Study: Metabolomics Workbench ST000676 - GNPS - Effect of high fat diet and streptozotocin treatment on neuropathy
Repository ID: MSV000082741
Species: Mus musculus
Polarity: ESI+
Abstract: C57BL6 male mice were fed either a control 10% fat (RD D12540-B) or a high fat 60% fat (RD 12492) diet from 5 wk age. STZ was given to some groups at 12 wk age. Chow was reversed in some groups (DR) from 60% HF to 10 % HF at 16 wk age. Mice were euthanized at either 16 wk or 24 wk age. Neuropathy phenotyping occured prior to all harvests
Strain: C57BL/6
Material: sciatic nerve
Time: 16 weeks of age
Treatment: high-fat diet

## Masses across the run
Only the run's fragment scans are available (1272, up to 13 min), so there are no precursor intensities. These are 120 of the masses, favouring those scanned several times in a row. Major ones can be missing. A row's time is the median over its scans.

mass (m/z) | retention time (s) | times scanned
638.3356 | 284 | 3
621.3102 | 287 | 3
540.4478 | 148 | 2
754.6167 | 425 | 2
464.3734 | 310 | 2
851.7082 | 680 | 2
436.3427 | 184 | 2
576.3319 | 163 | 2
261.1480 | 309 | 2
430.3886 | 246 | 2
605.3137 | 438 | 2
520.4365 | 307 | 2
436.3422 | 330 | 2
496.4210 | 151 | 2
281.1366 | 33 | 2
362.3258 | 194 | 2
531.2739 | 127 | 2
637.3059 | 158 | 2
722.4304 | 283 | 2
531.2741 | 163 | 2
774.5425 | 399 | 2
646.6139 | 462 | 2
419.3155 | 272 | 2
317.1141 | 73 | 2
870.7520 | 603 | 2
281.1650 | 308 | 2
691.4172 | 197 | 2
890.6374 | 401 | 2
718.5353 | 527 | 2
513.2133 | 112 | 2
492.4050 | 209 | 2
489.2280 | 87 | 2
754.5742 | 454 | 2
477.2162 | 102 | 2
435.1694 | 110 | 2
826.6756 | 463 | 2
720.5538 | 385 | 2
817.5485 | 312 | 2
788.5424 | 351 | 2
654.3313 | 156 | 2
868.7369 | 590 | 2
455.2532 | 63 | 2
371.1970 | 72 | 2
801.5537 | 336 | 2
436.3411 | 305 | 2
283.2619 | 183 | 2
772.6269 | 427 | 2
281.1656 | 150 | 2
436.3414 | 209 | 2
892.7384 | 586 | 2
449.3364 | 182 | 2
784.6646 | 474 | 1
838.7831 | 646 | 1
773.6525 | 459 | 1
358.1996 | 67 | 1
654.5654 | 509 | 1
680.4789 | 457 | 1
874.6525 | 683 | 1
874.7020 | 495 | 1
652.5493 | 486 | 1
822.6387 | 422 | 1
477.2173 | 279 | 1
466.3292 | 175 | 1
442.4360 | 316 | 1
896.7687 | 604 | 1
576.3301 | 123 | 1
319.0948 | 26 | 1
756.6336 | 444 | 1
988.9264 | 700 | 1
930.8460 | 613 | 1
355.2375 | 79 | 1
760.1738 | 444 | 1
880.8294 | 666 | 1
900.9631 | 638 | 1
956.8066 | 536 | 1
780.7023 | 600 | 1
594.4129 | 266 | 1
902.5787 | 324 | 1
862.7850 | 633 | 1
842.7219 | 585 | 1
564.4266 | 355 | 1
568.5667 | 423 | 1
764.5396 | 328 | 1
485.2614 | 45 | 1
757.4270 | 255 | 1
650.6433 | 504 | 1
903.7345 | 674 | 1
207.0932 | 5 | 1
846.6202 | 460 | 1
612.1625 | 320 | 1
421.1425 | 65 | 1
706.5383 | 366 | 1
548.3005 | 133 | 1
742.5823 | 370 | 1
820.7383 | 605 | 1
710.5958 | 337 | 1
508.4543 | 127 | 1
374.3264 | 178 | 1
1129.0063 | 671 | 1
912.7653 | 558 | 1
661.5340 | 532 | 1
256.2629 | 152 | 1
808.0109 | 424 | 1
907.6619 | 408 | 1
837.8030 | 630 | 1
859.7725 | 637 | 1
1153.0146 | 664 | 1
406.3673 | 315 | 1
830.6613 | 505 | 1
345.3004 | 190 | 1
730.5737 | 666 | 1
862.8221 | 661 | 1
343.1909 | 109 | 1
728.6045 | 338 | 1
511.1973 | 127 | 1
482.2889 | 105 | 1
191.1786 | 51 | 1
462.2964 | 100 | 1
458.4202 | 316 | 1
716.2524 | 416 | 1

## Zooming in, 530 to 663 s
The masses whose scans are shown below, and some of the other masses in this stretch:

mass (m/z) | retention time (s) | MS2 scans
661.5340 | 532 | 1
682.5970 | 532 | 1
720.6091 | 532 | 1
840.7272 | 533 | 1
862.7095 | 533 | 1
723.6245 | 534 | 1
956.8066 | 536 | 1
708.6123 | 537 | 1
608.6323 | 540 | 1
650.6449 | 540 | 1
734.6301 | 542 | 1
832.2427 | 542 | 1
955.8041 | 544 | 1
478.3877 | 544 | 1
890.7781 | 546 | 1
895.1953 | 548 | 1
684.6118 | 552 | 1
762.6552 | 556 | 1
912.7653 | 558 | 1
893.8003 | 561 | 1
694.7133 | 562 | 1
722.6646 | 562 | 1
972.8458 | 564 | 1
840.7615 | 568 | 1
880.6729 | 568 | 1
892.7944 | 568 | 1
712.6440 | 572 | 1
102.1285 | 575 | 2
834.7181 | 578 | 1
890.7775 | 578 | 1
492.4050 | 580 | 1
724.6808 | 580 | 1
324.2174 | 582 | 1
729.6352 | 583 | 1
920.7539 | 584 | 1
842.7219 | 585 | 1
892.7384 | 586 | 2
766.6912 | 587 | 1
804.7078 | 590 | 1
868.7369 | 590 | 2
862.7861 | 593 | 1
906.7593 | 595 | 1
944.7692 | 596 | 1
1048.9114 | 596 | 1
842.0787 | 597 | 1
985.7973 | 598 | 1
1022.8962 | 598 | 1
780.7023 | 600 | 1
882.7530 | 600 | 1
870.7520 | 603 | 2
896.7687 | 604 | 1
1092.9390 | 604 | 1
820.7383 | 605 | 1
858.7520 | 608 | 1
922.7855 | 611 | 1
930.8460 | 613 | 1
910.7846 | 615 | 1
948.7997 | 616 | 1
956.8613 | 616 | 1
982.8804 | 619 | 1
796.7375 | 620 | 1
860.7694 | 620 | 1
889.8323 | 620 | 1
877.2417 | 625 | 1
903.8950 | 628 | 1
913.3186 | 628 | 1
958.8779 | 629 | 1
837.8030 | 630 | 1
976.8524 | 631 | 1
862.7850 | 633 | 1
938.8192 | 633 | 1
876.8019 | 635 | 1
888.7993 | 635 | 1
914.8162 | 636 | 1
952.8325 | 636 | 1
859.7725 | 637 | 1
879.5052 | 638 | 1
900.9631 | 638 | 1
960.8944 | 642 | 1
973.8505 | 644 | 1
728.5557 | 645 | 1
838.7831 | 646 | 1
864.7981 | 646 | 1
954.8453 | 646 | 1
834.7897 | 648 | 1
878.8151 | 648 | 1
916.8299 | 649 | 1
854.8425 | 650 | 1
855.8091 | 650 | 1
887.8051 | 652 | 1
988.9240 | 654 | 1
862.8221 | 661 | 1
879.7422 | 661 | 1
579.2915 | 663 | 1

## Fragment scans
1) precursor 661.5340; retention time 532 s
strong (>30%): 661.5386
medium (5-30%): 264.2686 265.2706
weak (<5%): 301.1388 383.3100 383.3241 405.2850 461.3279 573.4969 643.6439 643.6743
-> Tentatively the lipid HexCer 30:1;O2 (C36H69NO8, [M+NH4]+). Confidence 0.66.
Peak formulas, by exact mass:
  264.2686 C18H34N+
  301.1388 C13H21N2O6+
  383.3241 C22H43N2O3+
  405.2850 C21H41O7+
  661.5386 precursor

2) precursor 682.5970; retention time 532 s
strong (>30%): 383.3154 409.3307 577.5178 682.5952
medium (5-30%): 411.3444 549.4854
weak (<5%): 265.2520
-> Lipid: TG 38:1 (C41H76O6, [M+NH4]+).
Peak formulas, by exact mass:
  383.3154 C23H43O4+
  409.3307 C25H45O4+
  411.3444 C25H47O4+
  549.4854 C35H65O4+
  577.5178 C37H69O4+
  682.5952 precursor

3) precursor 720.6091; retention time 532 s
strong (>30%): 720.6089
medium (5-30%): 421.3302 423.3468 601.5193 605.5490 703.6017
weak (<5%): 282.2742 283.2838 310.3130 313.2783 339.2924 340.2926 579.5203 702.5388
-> Tentative composition C44H82NO6+.
Peak formulas, by exact mass:
  421.3302 C26H45O4+
  423.3468 C26H47O4+
  601.5193 C39H69O4+
  605.5490 C39H73O4+
  720.6089 precursor

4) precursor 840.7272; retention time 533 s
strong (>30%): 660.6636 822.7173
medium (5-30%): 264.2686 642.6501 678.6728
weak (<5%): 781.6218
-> C50H98NO8+; most likely C50H97NO8 as [M+H]+. No structure assigned. Confidence 0.99. Likely class: Sphingolipids.
Peak formulas, by exact mass:
  264.2686 C18H34N+
  642.6501 C44H84NO+
  660.6636 C44H86NO2+
  678.6728 C44H88NO3+
  822.7173 C50H96NO7+ (loss of H2O)

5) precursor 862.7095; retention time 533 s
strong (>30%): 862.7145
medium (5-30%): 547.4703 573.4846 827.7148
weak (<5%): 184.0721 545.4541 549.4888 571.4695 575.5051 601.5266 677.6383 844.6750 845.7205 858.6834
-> Elutes with scan 4, and the two masses fit one molecule, C50H97NO8, as [M+H]+ there and [M+Na]+ here. [M+Na]+ of HexCer 44:1;O2, C50H97NO8. Another ion of the same compound would help confirm this. Confidence 0.92.
Peak formulas, by exact mass:
  545.4541 C33H62NaO4+
  549.4888 C35H65O4+
  571.4695 C35H64NaO4+
  573.4846 C35H66NaO4+
  575.5051 C37H67O4+
  677.6383 C42H86NaO4+
  862.7145 precursor

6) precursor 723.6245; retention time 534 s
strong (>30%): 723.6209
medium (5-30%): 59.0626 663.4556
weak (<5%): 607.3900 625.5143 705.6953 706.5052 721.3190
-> Tentative composition C43H83N2O6+. Another ion of the same compound would help confirm this.

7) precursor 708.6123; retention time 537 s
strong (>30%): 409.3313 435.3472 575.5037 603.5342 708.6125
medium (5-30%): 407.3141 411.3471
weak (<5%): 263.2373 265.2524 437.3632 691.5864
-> Lipid: TG 40:2 (C43H78O6, [M+NH4]+).
Peak formulas, by exact mass:
  407.3141 C25H43O4+
  409.3313 C25H45O4+
  411.3471 C25H47O4+
  435.3472 C27H47O4+
  575.5037 C37H67O4+
  603.5342 C39H71O4+
  691.5864 C43H79O6+ (loss of NH3)
  708.6125 precursor

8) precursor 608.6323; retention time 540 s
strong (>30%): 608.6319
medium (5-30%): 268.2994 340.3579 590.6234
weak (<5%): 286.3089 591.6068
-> C40H82NO2+; most likely C40H81NO2 as [M+H]+. No structure assigned. Confidence 1.00.
Peak formulas, by exact mass:
  268.2994 C18H38N+
  286.3089 C18H40NO+
  340.3579 C22H46NO+
  590.6234 C40H80NO+ (loss of H2O)
  608.6319 precursor

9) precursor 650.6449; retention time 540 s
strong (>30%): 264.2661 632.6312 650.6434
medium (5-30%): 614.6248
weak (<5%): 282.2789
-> Cer 18:1;O2/24:0, C42H83NO3, [M+H]+; ceramide by its class-specific fragments.
Peak formulas, by exact mass:
  282.2789 C18H36NO+
  614.6248 C42H80NO+ (loss of 2 H2O)
  632.6312 C42H82NO2+ (loss of H2O)
  650.6434 precursor

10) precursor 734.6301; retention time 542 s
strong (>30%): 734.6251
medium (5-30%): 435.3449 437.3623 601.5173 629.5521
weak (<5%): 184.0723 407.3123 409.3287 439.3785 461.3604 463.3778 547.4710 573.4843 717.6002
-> Ion formula C45H84NO6+; adduct and structure open. Confidence 1.00. Likely class: Glycerolipids.
Peak formulas, by exact mass:
  407.3123 C25H43O4+
  409.3287 C25H45O4+
  435.3449 C27H47O4+
  437.3623 C27H49O4+
  439.3785 C27H51O4+
  461.3604 C29H49O4+
  463.3778 C29H51O4+
  547.4710 C35H63O4+
  573.4843 C37H65O4+
  601.5173 C39H69O4+
  717.6002 C45H81O6+ (loss of NH3)
  734.6251 precursor

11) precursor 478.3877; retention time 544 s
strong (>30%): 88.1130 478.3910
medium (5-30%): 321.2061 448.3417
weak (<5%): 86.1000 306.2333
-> Tentative composition C29H52NO4+. A better scan would help confirm this.

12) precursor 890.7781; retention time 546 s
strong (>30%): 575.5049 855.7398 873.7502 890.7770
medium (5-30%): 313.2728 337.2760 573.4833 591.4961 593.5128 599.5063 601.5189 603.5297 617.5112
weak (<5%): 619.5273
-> Tentative composition C55H104NO7+.
Peak formulas, by exact mass:
  313.2728 C19H37O3+
  573.4833 C37H65O4+
  575.5049 C37H67O4+
  591.4961 C37H67O5+
  593.5128 C37H69O5+
  601.5189 C39H69O4+
  603.5297 C39H71O4+
  617.5112 C39H69O5+
  619.5273 C39H71O5+
  855.7398 C55H99O6+ (loss of H2O + NH3)
  873.7502 C55H101O7+ (loss of NH3)
  890.7770 precursor

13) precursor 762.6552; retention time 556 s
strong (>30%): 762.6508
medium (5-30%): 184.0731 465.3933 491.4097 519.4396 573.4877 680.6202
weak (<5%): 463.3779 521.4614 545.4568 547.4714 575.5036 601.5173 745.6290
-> Neutral losses: NH3 to 745.6290. No formula scored well. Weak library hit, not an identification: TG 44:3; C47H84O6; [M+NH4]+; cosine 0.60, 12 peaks.

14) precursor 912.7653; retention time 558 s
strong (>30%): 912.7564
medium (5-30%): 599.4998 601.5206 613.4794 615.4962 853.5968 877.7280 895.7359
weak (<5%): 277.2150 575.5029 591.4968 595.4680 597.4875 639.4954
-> Tentative composition C57H102NO7+.
Peak formulas, by exact mass:
  277.2150 C18H29O2+
  575.5029 C37H67O4+
  591.4968 C37H67O5+
  595.4680 C39H63O4+
  597.4875 C39H65O4+
  599.4998 C39H67O4+
  601.5206 C39H69O4+
  613.4794 C39H65O5+
  615.4962 C39H67O5+
  639.4954 C41H67O5+
  877.7280 C57H97O6+ (loss of H2O + NH3)
  895.7359 C57H99O7+ (loss of NH3)
  912.7564 precursor

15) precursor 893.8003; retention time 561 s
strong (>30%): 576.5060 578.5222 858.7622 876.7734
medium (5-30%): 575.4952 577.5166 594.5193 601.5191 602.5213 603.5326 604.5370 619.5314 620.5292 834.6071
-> Tentative composition C55H106NO7+.

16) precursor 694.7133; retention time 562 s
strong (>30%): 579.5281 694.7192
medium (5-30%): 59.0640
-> Likely inorganic or metal-containing ion. Confidence 0.80.

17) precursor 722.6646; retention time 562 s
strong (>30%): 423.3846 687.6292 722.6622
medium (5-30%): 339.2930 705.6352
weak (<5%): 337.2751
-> Ion formula C45H88NO5+; adduct and structure open. Confidence 1.00. Likely class: Glycerolipids.
Peak formulas, by exact mass:
  339.2930 C24H37N+•
  423.3846 C27H51O3+
  687.6292 C45H83O4+ (loss of H2O + NH3)
  705.6352 C45H85O5+ (loss of NH3)
  722.6622 precursor

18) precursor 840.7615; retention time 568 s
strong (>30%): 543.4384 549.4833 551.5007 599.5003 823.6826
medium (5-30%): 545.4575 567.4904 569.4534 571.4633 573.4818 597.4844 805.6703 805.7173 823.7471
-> Tentative composition C51H102NO7+. A better scan would help confirm this.

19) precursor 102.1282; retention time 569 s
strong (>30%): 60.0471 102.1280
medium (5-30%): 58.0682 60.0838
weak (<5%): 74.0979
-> Tentative composition C6H16N+. Much of the strong signal is not assigned to this ion.

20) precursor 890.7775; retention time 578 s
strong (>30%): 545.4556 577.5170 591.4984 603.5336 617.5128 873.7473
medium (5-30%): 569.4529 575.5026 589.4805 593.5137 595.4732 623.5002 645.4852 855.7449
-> Tentative composition C55H104NO7+.
Peak formulas, by exact mass:
  545.4556 C35H61O4+
  575.5026 C37H67O4+
  577.5170 C37H69O4+
  589.4805 C37H65O5+
  591.4984 C37H67O5+
  593.5137 C37H69O5+
  603.5336 C39H71O4+
  617.5128 C39H69O5+
  855.7449 C55H99O6+ (loss of H2O + NH3)
  873.7473 C55H101O7+ (loss of NH3)

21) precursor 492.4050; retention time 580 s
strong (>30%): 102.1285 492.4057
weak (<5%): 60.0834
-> Tentative composition C30H54NO4+. Confidence 0.81.

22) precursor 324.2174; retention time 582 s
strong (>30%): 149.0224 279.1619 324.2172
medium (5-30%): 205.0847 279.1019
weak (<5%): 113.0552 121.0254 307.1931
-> Ion formula C18H30NO4+; adduct and structure open. A better scan would help confirm this.

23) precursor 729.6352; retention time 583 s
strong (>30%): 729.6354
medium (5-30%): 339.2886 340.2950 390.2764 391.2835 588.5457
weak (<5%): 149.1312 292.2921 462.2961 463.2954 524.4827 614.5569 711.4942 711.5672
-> Tentative composition C45H86NaO5+.
Peak formulas, by exact mass:
  149.1312 C11H17+
  339.2886 C21H39O3+
  729.6354 precursor

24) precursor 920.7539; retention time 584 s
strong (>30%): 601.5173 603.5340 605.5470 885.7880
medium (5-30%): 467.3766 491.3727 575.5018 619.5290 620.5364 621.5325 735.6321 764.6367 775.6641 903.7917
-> Tentative composition C59H100NO6+.

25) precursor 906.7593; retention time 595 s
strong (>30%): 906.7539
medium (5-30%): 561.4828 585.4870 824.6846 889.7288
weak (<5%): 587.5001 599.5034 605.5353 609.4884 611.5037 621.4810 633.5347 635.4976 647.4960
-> Ion formula C58H100NO6+; adduct and structure open. Confidence 0.99.
Peak formulas, by exact mass:
  585.4870 C38H65O4+
  587.5001 C38H67O4+
  599.5034 C39H67O4+
  605.5353 C38H71NO4+•
  609.4884 C40H65O4+
  611.5037 C40H67O4+
  633.5347 C39H71NO5+•
  824.6846 C56H90NO3+
  889.7288 C58H97O6+ (loss of NH3)
  906.7539 precursor

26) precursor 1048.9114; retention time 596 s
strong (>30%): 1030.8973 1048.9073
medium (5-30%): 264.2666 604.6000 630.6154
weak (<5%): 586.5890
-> Tentative composition C64H122NO9+. Confidence 0.89.
Peak formulas, by exact mass:
  264.2666 C18H34N+
  586.5890 C40H76NO+
  604.6000 C40H78NO2+
  630.6154 C42H80NO2+
  1030.8973 C64H120NO8+ (loss of H2O)
  1048.9073 precursor

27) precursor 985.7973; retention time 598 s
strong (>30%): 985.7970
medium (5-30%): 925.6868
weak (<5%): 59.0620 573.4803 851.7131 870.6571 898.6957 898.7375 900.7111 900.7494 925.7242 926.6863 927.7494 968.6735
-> Tentative composition C63H105N2O6+. Another ion of the same compound would help confirm this.

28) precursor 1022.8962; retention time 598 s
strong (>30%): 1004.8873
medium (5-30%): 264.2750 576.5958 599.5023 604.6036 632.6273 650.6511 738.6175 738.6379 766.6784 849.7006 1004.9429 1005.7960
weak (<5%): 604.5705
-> Tentatively the lipid HexCer 56:2;O3 (C62H119NO9, [M+H]+). Confidence 0.59.
Peak formulas, by exact mass:
  604.6036 C40H78NO2+
  849.7006 C51H95NO8+•
  1004.8873 C62H118NO8+ (loss of H2O)

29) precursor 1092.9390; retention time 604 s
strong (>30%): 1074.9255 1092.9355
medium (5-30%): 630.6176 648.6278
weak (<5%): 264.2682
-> C66H126NO10+; most likely C66H125NO10 as [M+H]+. No structure assigned. Confidence 0.99.
Peak formulas, by exact mass:
  630.6176 C42H80NO2+
  648.6278 C42H82NO3+
  1074.9255 C66H124NO9+ (loss of H2O)
  1092.9355 precursor
Structure candidates for C66H125NO10 [M+H]+, most likely first:
  CCCCCCC=CCCCCCCCCCC(=O)OC1C(OCC(NC(=O)C(O)CCCCCCCCCCCCCCCCCCCCCC)C(O)C=CCCCCCCCCCCCCC)OC(CO)C(O)C1O, p=0.15
  none of these, p=0.85

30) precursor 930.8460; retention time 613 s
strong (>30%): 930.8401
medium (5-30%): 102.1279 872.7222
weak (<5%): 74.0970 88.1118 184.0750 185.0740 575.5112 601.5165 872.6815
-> Tentative composition C59H112NO6+. A better scan would help confirm this. Confidence 0.80.
Peak formulas, by exact mass:
  184.0750 C12H10NO+
  601.5165 C39H69O4+
  930.8401 precursor

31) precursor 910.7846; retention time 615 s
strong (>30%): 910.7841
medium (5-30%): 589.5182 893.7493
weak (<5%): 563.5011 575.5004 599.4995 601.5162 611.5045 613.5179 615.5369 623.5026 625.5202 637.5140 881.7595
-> Ion formula C58H104NO6+; adduct and structure open. Confidence 0.99.
Peak formulas, by exact mass:
  563.5011 C36H67O4+
  575.5004 C37H67O4+
  589.5182 C38H69O4+
  599.4995 C39H67O4+
  601.5162 C39H69O4+
  611.5045 C40H67O4+
  613.5179 C40H69O4+
  615.5369 C40H71O4+
  623.5026 C41H67O4+
  625.5202 C41H69O4+
  637.5140 C42H69O4+
  881.7595 C57H101O6+ (loss of CH3N)
  910.7841 precursor

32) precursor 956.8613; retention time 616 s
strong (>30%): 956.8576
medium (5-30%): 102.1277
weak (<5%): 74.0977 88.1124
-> Tentative composition C61H114NO6+. A better scan would help confirm this. Confidence 0.78.

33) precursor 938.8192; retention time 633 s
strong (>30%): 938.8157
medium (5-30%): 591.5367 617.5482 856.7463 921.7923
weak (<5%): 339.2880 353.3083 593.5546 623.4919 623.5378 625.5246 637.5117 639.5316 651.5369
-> Ion formula C60H108NO6+; adduct and structure open. Confidence 0.99.
Peak formulas, by exact mass:
  339.2880 C21H39O3+
  617.5482 C40H73O4+
  639.5316 C42H71O4+
  651.5369 C43H71O4+
  856.7463 C55H100O6+•
  921.7923 C60H105O6+ (loss of NH3)
  938.8157 precursor

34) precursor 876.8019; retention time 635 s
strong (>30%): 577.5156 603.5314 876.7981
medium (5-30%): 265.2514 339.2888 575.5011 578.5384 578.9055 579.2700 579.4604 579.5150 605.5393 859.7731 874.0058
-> Ion formula C55H106NO6+; adduct and structure open. Confidence 0.99.
Peak formulas, by exact mass:
  265.2514 C18H33O+
  339.2888 C21H39O3+
  575.5011 C37H67O4+
  577.5156 C37H69O4+
  579.4604 C35H63O6+
  603.5314 C39H71O4+
  605.5393 C38H71NO4+•
  859.7731 C55H103O6+ (loss of NH3)
  876.7981 precursor

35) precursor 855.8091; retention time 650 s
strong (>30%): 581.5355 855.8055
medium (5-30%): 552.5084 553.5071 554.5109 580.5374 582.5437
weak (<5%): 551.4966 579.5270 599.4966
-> Tentative composition C52H107N2O6+. Another ion of the same compound would help confirm this. Confidence 0.69.
Peak formulas, by exact mass:
  554.5109 C34H68NO4+
  582.5437 C36H72NO4+
  855.8055 precursor

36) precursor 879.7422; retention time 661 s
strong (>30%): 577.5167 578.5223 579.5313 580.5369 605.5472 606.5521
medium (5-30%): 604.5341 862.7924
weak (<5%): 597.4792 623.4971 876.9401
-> Tentative composition C57H99O6+. Another ion of the same compound would help confirm this. Confidence 0.78.
Peak formulas, by exact mass:
  577.5167 C37H69O4+
  579.5313 C37H71O4+
  605.5472 C39H73O4+

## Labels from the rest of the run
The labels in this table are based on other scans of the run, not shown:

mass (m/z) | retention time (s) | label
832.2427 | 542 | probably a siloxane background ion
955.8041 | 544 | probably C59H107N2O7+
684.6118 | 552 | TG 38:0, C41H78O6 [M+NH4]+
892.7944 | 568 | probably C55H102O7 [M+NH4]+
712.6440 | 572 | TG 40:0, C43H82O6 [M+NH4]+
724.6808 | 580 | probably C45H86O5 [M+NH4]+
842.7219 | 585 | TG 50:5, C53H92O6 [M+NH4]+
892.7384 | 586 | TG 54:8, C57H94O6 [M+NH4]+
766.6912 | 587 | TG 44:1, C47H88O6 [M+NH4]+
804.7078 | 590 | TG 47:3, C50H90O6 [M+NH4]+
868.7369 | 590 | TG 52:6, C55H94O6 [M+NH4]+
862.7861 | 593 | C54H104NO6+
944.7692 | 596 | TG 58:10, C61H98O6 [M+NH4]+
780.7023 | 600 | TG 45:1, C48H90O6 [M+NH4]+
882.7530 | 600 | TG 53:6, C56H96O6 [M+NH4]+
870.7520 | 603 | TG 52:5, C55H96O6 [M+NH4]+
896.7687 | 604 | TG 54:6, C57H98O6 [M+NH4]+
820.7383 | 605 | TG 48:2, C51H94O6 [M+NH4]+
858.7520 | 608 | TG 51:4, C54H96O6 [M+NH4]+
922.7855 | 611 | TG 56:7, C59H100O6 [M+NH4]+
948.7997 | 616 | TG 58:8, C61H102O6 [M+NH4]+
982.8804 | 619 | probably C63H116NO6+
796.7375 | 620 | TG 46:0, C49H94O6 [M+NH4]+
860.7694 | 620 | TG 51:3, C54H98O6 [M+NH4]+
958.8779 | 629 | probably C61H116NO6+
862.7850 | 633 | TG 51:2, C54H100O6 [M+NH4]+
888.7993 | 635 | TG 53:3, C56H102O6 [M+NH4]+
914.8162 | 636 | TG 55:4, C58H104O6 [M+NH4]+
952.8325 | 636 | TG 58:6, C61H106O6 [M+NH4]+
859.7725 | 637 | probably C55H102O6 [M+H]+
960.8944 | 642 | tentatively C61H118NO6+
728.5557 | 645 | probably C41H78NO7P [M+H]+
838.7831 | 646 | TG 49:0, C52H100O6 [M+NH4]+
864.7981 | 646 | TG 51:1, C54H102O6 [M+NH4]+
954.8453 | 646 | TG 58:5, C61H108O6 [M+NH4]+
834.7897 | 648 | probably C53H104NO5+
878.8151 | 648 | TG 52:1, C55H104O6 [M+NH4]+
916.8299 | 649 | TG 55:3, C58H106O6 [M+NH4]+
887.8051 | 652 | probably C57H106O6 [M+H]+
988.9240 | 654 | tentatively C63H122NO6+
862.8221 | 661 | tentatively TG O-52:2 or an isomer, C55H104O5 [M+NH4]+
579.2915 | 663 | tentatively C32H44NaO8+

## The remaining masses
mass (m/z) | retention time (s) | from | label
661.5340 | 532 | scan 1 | tentatively HexCer 30:1;O2, C36H69NO8 [M+NH4]+
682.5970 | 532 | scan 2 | TG 38:1, C41H76O6 [M+NH4]+
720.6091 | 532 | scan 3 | tentatively C44H82NO6+
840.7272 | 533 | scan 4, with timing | probably [M+H]+ of the molecule that gives 862.7095 (likely HexCer 44:1;O2)
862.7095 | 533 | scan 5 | likely HexCer 44:1;O2, C50H97NO8 [M+Na]+
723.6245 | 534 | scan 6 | tentatively C43H83N2O6+
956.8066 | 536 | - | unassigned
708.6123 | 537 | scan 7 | TG 40:2, C43H78O6 [M+NH4]+
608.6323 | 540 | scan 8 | probably C40H81NO2 [M+H]+
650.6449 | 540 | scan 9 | Cer 18:1;O2/24:0, C42H83NO3 [M+H]+
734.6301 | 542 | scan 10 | C45H84NO6+
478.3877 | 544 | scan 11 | tentatively C29H52NO4+
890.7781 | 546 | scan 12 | tentatively C55H104NO7+
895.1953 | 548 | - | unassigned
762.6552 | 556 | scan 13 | unassigned
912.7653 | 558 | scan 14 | tentatively C57H102NO7+
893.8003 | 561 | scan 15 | perhaps an isotope peak of C55H106NO7+
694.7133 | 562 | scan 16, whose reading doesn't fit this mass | unassigned
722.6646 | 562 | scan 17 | C45H88NO5+
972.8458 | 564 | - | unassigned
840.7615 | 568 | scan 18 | tentatively C51H102NO7+
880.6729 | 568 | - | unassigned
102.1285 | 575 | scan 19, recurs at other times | tentatively C6H16N+ (the spectrum may be mixed) (perhaps background, or a peak's tail)
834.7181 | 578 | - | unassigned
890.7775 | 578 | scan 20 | tentatively C55H104NO7+
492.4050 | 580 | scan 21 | tentatively C30H54NO4+
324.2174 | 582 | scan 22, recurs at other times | probably C18H30NO4+ (perhaps background, or a peak's tail)
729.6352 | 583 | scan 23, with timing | probably [M+Na]+ of the molecule that gives 724.6808 (C45H86O5)
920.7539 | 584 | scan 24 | perhaps an isotope peak of C59H100NO6+
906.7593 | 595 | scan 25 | C58H100NO6+
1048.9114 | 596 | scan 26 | tentatively C64H122NO9+
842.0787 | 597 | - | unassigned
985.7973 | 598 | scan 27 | tentatively C63H105N2O6+
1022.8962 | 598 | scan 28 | tentatively HexCer 56:2;O3, C62H119NO9 [M+H]+
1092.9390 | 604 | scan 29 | probably C66H125NO10 [M+H]+
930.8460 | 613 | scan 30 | tentatively C59H112NO6+
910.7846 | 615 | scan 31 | C58H104NO6+
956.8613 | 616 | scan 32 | tentatively C61H114NO6+
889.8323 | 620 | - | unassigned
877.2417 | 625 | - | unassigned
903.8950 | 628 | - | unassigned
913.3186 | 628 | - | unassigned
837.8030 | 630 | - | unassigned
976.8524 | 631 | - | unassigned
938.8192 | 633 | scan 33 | C60H108NO6+
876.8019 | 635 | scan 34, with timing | probably [M+NH4]+ of the molecule that gives 859.7725 (C55H102O6)
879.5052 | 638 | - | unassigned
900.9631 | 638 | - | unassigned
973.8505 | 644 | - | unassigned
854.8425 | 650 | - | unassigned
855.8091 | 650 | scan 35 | tentatively C52H107N2O6+
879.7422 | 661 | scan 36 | tentatively C57H99O6+

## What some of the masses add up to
- At 533 s, 2 masses probably come from one molecule, likely HexCer 44:1;O2 (C50H97NO8): 862.7095 [M+Na]+ and 840.7272 [M+H]+.
- At 580 s, 2 masses probably come from one molecule, C45H86O5: 724.6808 [M+NH4]+ and 729.6352 [M+Na]+.
- At 637 s, 2 masses probably come from one molecule, C55H102O6: 859.7725 [M+H]+ and 876.8019 [M+NH4]+.